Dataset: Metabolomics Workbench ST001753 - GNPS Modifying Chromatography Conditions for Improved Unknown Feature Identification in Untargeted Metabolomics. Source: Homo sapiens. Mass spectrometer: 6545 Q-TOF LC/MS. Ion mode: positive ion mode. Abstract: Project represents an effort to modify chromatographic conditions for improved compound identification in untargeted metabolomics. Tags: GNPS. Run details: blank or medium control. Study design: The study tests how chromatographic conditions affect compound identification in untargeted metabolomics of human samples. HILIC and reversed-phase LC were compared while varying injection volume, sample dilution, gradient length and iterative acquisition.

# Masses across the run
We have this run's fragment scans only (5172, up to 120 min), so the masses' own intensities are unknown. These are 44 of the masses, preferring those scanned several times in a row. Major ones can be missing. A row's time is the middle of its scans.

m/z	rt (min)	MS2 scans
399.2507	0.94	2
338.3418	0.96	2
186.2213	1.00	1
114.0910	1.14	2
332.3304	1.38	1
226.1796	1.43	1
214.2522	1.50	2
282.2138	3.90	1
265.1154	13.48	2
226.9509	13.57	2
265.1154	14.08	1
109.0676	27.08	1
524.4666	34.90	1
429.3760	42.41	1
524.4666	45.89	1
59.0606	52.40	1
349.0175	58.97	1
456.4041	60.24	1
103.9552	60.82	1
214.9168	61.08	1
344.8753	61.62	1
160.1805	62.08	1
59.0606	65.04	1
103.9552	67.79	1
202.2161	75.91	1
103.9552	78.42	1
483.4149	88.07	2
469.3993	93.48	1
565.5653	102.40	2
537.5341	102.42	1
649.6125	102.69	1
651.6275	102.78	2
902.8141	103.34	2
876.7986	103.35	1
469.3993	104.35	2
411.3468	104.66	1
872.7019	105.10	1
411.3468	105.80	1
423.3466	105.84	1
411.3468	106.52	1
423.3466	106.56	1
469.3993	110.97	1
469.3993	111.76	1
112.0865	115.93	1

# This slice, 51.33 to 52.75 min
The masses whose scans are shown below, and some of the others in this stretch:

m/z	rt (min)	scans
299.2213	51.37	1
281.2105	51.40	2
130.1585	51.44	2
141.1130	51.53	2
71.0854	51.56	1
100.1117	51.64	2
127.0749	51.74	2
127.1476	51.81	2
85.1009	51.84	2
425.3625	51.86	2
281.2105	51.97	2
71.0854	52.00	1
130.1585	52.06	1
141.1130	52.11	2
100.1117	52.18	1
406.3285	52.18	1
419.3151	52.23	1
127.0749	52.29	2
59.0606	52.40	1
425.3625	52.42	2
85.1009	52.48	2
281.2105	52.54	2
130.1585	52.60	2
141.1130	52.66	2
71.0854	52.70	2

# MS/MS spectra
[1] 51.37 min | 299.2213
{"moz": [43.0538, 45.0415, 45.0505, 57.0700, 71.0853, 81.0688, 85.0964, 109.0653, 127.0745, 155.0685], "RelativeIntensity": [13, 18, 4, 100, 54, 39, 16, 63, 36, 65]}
Ion C17H31O4+, likely [M+H]+ of C17H30O4; structure open. Estimated probability 0.98.
Assigned peaks:
  127.0745 C7H11O2+
  109.0653 C7H9O+
  81.0688 C6H9+
  71.0853 C5H11+
  57.0700 C4H9+
  43.0538 C3H7+
Chance of each structure for C17H30O4 [M+H]+:
  2-(7-methyloctoxycarbonyl)cyclohexane-1-carboxylic acid, CC(C)CCCCCCOC(=O)C1CCCCC1C(=O)O (in silico) 0.07
  Mono-isononyl-cyclohexane-1,2-dicarboxylate, CCCCC(C)CCCOC(=O)C1CCCCC1C(=O)O 0.05
  none of these 0.88

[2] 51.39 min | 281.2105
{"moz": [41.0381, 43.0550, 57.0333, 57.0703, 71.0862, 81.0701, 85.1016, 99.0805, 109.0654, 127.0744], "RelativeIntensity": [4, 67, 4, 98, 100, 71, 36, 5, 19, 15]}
Composition C17H29O3+; not identified further. Estimated probability 0.99.
Assigned peaks:
  127.0744 C7H11O2+
  109.0654 C7H9O+
  99.0805 C6H11O+
  85.1016 C6H13+
  81.0701 C6H9+
  71.0862 C5H11+
  57.0703 C4H9+
  43.0550 C3H7+
  41.0381 C3H5+

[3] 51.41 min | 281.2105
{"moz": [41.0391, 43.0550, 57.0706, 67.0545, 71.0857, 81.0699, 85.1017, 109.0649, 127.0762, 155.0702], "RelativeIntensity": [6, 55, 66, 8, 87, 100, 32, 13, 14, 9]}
Composition C17H29O3+; not identified further. Estimated probability 0.99.
Assigned peaks:
  155.0702 C8H11O3+
  127.0762 C7H11O2+
  109.0649 C7H9O+
  85.1017 C6H13+
  81.0699 C6H9+
  71.0857 C5H11+
  67.0545 C5H7+
  57.0706 C4H9+
  43.0550 C3H7+
  41.0391 C3H5+

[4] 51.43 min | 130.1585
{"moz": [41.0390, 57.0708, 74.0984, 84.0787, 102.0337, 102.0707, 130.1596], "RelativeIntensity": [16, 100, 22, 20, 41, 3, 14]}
Composition C8H20N+; not identified further. This scan alone may not settle the call. Estimated probability 0.98.
Assigned peaks:
  130.1596 C8H20N+ (precursor)
  57.0708 C4H9+
  41.0390 C3H5+

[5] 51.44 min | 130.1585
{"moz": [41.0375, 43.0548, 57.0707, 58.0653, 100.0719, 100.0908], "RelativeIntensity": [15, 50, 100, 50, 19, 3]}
Composition C8H20N+; not identified further. Estimated probability 1.00.
Assigned peaks:
  58.0653 C3H8N+
  57.0707 C4H9+
  43.0548 C3H7+
  41.0375 C3H5+

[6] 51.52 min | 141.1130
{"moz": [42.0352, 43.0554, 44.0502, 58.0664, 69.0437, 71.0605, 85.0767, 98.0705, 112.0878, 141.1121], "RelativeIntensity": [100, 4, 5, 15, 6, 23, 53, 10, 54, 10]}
C6H12N4, seen as [M+H]+. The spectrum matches Methenamine, C1N2CN3CN1CN(C2)C3 (MSI level 2).
Assigned peaks:
  141.1121 C6H13N4+ (precursor)
  112.0878 C5H10N3+
  98.0705 C4H8N3+
  85.0767 C4H9N2+
  71.0605 C3H7N2+
  69.0437 C3H5N2+
  44.0502 C2H6N+

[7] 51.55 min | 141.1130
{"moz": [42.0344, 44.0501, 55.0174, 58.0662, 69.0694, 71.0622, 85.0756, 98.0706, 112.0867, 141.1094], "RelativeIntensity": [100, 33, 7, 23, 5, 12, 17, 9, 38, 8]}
Putatively Methenamine (C6H12N4, [M+H]+): C1N2CN3CN1CN(C2)C3.
Assigned peaks:
  112.0867 C5H10N3+
  98.0706 C4H8N3+
  85.0756 C4H9N2+
  58.0662 C3H8N+
  44.0501 C2H6N+
  42.0344 C2H4N+

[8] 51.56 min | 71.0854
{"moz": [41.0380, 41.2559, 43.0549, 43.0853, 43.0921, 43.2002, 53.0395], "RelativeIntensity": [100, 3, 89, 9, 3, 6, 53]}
Composition C5H11+; not identified further. Estimated probability 0.99.
Assigned peaks:
  43.0549 C3H7+
  41.0380 C3H5+

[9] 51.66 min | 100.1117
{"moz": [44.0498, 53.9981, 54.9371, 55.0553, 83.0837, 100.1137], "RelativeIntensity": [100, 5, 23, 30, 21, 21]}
Ion C6H14N+, likely [M+H]+ of C6H13N; structure open. Estimated probability 0.95.
Assigned peaks:
  55.0553 C4H7+
  44.0498 C2H6N+
Chance of each structure for C6H13N [M+H]+:
  CC1CCCCN1 0.06
  Hexamethyleneimine, C1CCCNCC1 0.04
  4-Methylpiperidine, CC1CCNCC1 0.03
  none of these 0.87

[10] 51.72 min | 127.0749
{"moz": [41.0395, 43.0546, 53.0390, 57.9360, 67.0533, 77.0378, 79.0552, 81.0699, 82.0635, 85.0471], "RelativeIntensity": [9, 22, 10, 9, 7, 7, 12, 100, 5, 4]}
Composition C7H11O2+; not identified further. Estimated probability 1.00.
Assigned peaks:
  81.0699 C6H9+
  79.0552 C6H7+
  77.0378 C6H5+
  67.0533 C5H7+
  53.0390 C4H5+
  43.0546 C3H7+
  41.0395 C3H5+

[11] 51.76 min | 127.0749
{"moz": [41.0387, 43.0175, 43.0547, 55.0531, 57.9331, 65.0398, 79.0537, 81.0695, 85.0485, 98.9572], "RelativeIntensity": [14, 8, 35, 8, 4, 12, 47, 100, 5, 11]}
Ion C7H11O2+, likely [M+H]+ of C7H10O2; structure open. Estimated probability 0.90.
Assigned peaks:
  81.0695 C6H9+
  79.0537 C6H7+
  43.0547 C3H7+
  43.0175 C2H3O+
  41.0387 C3H5+

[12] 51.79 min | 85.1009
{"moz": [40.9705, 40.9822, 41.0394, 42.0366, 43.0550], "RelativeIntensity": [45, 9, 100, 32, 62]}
Composition C6H13+; not identified further. Estimated probability 0.92.
Assigned peaks:
  43.0550 C3H7+
  41.0394 C3H5+

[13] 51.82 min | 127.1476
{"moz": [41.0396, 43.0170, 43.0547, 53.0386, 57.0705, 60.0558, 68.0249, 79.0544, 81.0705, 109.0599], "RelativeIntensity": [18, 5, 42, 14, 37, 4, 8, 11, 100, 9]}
Composition C9H19+; not identified further.

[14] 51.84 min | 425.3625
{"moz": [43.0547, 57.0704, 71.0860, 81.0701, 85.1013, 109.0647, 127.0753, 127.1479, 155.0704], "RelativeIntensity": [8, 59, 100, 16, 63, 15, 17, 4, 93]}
C26H48O4, seen as [M+H]+. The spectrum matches DINCH, C1(C(=O)OCCCCCCC(C)C)CCCCC1C(=O)OCCCCCCC(C)C (MSI level 2).
Assigned peaks:
  155.0704 C8H11O3+
  127.1479 C9H19+ from *CCCCCCC(C)C
  127.0753 C7H11O2+
  109.0647 C7H9O+
  85.1013 C6H13+ from *CCCC(C)C
  81.0701 C6H9+
  71.0860 C5H11+ from *CCC(C)C
  57.0704 C4H9+ from *CC(C)C

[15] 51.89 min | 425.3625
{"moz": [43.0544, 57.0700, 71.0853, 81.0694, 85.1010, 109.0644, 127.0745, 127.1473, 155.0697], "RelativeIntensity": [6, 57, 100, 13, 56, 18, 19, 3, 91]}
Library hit: DINCH; C26H48O4; [M+H]+; C(CCCCC(C)C)COC(=O)C1CCCCC1C(=O)OCCCCCCC(C)C.
Assigned peaks:
  155.0697 C8H11O3+
  127.1473 C9H19+ from *CCCCCCC(C)C
  127.0745 C7H11O2+
  109.0644 C7H9O+
  85.1010 C6H13+ from *CCCC(C)C
  81.0694 C6H9+
  71.0853 C5H11+ from *CCC(C)C
  57.0700 C4H9+ from *CC(C)C

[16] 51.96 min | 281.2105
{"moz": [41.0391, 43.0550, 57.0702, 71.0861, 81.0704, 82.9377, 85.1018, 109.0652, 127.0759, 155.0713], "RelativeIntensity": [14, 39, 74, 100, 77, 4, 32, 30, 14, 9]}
Composition C17H29O3+; not identified further. Estimated probability 0.99.
Assigned peaks:
  155.0713 C8H11O3+
  127.0759 C7H11O2+
  109.0652 C7H9O+
  85.1018 C6H13+
  81.0704 C6H9+
  71.0861 C5H11+
  57.0702 C4H9+
  43.0550 C3H7+
  41.0391 C3H5+

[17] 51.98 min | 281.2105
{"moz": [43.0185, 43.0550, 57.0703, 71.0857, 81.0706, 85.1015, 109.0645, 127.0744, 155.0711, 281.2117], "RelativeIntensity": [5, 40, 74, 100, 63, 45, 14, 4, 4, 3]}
Composition C17H29O3+; not identified further. Estimated probability 0.99.
Assigned peaks:
  281.2117 C17H29O3+ (precursor)
  155.0711 C8H11O3+
  127.0744 C7H11O2+
  109.0645 C7H9O+
  85.1015 C6H13+
  81.0706 C6H9+
  71.0857 C5H11+
  57.0703 C4H9+
  43.0550 C3H7+
  43.0185 C2H3O+

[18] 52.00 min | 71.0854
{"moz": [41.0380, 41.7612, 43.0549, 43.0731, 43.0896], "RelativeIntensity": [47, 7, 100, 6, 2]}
Composition C5H11+; not identified further. Estimated probability 1.00.
Assigned peaks:
  43.0549 C3H7+
  41.0380 C3H5+

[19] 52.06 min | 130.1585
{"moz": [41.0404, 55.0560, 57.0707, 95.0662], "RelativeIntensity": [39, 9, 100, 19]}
Composition C8H20N+; not identified further. Estimated probability 1.00.
Assigned peaks:
  57.0707 C4H9+

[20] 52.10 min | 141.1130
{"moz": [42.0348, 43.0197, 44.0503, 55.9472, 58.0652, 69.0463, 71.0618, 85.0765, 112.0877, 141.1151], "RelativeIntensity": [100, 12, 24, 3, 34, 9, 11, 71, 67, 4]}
C6H12N4, seen as [M+H]+. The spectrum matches Methenamine, C1N2CN3CN1CN(C2)C3 (MSI level 2).
Assigned peaks:
  141.1151 C6H13N4+ (precursor)
  112.0877 C5H10N3+
  85.0765 C4H9N2+
  58.0652 C3H8N+
  44.0503 C2H6N+
  42.0348 C2H4N+

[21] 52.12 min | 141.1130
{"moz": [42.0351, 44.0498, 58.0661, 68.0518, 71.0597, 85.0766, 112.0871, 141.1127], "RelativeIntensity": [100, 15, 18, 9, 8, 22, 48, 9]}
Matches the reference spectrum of Methenamine. Formula C6H12N4, ion [M+H]+, structure C1N2CN3CN1CN(C2)C3.
Assigned peaks:
  141.1127 C6H13N4+ (precursor)
  112.0871 C5H10N3+
  85.0766 C4H9N2+
  71.0597 C3H7N2+
  58.0661 C3H8N+
  44.0498 C2H6N+

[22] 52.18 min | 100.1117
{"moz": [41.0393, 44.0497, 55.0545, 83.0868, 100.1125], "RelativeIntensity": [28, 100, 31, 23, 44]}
Composition C6H14N+; not identified further. Estimated probability 1.00.
Assigned peaks:
  100.1125 C6H14N+ (precursor)
  55.0545 C4H7+
  44.0497 C2H6N+
  41.0393 C3H5+

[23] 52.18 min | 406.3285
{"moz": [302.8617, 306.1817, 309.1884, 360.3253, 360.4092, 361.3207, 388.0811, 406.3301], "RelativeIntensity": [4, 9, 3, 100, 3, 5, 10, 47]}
Tentative formulas, best first: C25H44NO3+ 0.43. Precursor loses CH2O2 to 360.3253.

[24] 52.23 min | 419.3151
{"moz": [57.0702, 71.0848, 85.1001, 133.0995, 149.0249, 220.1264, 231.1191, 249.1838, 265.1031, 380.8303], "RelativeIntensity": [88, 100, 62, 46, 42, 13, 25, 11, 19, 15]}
Tentative composition C26H43O4+. The call may need more than this one scan. Estimated probability 0.76.
Assigned peaks:
  249.1838 C16H25O2+
  85.1001 C6H13+
  71.0848 C5H11+
  57.0702 C4H9+

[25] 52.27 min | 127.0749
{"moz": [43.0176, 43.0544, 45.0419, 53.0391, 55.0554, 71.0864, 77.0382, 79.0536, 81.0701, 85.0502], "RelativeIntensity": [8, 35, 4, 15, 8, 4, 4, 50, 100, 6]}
Composition C7H11O2+; not identified further. Estimated probability 1.00.
Assigned peaks:
  81.0701 C6H9+
  79.0536 C6H7+
  55.0554 C4H7+
  53.0391 C4H5+
  43.0544 C3H7+
  43.0176 C2H3O+

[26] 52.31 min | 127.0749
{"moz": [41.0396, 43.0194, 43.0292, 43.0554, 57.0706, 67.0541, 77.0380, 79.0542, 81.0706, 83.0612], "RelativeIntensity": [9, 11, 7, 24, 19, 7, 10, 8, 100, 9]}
Composition C7H11O2+; not identified further. Estimated probability 1.00.
Assigned peaks:
  81.0706 C6H9+
  79.0542 C6H7+
  77.0380 C6H5+
  67.0541 C5H7+
  57.0706 C4H9+
  43.0554 C3H7+
  41.0396 C3H5+

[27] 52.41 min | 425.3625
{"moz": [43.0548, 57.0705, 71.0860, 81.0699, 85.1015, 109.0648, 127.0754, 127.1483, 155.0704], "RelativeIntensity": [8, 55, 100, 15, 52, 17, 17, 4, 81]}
Neutral formula C26H48O4 ([M+H]+); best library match DINCH, SMILES CC(C)CCCCCCOC(=O)C1CCCCC1C(=O)OCCCCCCC(C)C.
Assigned peaks:
  155.0704 C8H11O3+
  127.1483 C9H19+ from *CCCCCCC(C)C
  127.0754 C7H11O2+
  109.0648 C7H9O+
  85.1015 C6H13+ from *CCCC(C)C
  81.0699 C6H9+
  71.0860 C5H11+ from *CCC(C)C
  57.0705 C4H9+ from *CC(C)C

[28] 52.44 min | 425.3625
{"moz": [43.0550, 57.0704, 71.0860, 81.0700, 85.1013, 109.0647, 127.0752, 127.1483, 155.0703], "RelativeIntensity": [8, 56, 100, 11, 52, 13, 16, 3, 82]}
DINCH, C26H48O4, [M+H]+, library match (level 2). SMILES CC(C)CCCCCCOC(=O)C1CCCCC1C(=O)OCCCCCCC(C)C.
Assigned peaks:
  155.0703 C8H11O3+
  127.1483 C9H19+ from *CCCCCCC(C)C
  127.0752 C7H11O2+
  109.0647 C7H9O+
  85.1013 C6H13+ from *CCCC(C)C
  81.0700 C6H9+
  71.0860 C5H11+ from *CCC(C)C
  57.0704 C4H9+ from *CC(C)C

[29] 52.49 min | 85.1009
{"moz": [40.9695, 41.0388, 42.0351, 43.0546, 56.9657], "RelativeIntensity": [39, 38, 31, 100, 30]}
Composition C6H13+; not identified further. Estimated probability 0.99.
Assigned peaks:
  43.0546 C3H7+
  41.0388 C3H5+

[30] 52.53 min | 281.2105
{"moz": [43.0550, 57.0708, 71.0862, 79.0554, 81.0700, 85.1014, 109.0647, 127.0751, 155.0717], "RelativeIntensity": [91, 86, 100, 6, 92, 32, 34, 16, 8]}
Composition C17H29O3+; not identified further. Estimated probability 0.99.
Assigned peaks:
  127.0751 C7H11O2+
  109.0647 C7H9O+
  85.1014 C6H13+
  81.0700 C6H9+
  79.0554 C6H7+
  71.0862 C5H11+
  57.0708 C4H9+
  43.0550 C3H7+

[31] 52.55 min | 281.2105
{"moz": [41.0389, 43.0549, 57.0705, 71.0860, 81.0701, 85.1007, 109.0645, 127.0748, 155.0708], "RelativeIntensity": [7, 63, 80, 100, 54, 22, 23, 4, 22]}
Composition C17H29O3+; not identified further. Estimated probability 0.99.
Assigned peaks:
  155.0708 C8H11O3+
  109.0645 C7H9O+
  85.1007 C6H13+
  81.0701 C6H9+
  71.0860 C5H11+
  57.0705 C4H9+
  43.0549 C3H7+
  41.0389 C3H5+

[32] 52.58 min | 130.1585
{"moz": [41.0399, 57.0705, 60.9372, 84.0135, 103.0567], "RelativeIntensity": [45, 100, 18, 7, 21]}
Composition C8H20N+; not identified further. Estimated probability 0.99.
Assigned peaks:
  57.0705 C4H9+

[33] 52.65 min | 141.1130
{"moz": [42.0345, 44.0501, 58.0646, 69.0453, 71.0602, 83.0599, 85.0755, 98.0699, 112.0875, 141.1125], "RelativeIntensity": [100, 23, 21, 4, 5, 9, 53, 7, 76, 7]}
Level 2: Methenamine | C6H12N4 | [M+H]+ | C1N2CN3CN1CN(C2)C3.
Assigned peaks:
  141.1125 C6H13N4+ (precursor)
  112.0875 C5H10N3+
  85.0755 C4H9N2+
  83.0599 C4H7N2+
  71.0602 C3H7N2+
  69.0453 C3H5N2+
  58.0646 C3H8N+
  44.0501 C2H6N+
  42.0345 C2H4N+

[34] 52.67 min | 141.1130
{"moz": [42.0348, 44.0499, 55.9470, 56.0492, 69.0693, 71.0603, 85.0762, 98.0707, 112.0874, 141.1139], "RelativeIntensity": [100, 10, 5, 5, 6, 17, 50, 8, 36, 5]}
[M+H]+, C6H12N4, N12CN3CN(C1)CN(C3)C2, Methenamine [level 2].
Assigned peaks:
  141.1139 C6H13N4+ (precursor)
  112.0874 C5H10N3+
  98.0707 C4H8N3+
  85.0762 C4H9N2+
  71.0603 C3H7N2+
  44.0499 C2H6N+
  42.0348 C2H4N+

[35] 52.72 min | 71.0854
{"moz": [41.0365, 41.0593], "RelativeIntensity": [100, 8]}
Tentative composition C5H11+. Possibly formed in the source. Much of the strong signal is not assigned to this ion.

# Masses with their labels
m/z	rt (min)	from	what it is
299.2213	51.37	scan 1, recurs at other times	probably C17H30O4 [M+H]+ (perhaps background, or a peak's tail)
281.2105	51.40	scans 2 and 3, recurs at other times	C17H29O3+ (perhaps background, or a peak's tail)
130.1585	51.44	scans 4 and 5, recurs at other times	probably C8H20N+ (perhaps background, or a peak's tail)
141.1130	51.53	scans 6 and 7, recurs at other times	putatively Methenamine, C6H12N4 [M+H]+, usually a lab contaminant (perhaps background, or a peak's tail)
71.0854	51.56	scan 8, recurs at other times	C5H11+ (perhaps background, or a peak's tail)
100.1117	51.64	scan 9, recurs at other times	probably C6H13N [M+H]+ (perhaps background, or a peak's tail)
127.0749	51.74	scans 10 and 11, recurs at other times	probably C7H10O2 [M+H]+ (perhaps background, or a peak's tail)
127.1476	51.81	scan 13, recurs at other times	probably C9H19+ (perhaps background, or a peak's tail)
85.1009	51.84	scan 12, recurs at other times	C6H13+ (perhaps background, or a peak's tail)
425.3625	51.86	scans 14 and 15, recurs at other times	putatively DINCH, C26H48O4 [M+H]+, usually a lab contaminant (perhaps background, or a peak's tail)
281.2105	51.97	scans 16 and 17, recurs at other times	C17H29O3+ (perhaps background, or a peak's tail)
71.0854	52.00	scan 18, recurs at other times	C5H11+ (perhaps background, or a peak's tail)
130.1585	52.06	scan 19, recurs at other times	C8H20N+ (perhaps background, or a peak's tail)
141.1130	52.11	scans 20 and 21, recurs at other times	putatively Methenamine, C6H12N4 [M+H]+, usually a lab contaminant (perhaps background, or a peak's tail)
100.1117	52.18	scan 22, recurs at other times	C6H14N+ (perhaps background, or a peak's tail)
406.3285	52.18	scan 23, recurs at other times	not assigned (perhaps background, or a peak's tail)
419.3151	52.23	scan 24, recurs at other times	tentatively C26H43O4+ (perhaps background, or a peak's tail)
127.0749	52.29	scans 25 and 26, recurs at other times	C7H11O2+ (perhaps background, or a peak's tail)
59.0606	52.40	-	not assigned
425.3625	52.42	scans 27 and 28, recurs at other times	putatively DINCH, C26H48O4 [M+H]+, usually a lab contaminant (perhaps background, or a peak's tail)
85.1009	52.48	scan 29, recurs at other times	C6H13+ (perhaps background, or a peak's tail)
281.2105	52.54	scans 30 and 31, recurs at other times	C17H29O3+ (perhaps background, or a peak's tail)
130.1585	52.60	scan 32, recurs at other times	C8H20N+ (perhaps background, or a peak's tail)
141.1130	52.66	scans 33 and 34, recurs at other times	putatively Methenamine, C6H12N4 [M+H]+, usually a lab contaminant (perhaps background, or a peak's tail)
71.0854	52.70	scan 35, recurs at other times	tentatively C5H11+ (the spectrum may be mixed) (perhaps background, or a peak's tail)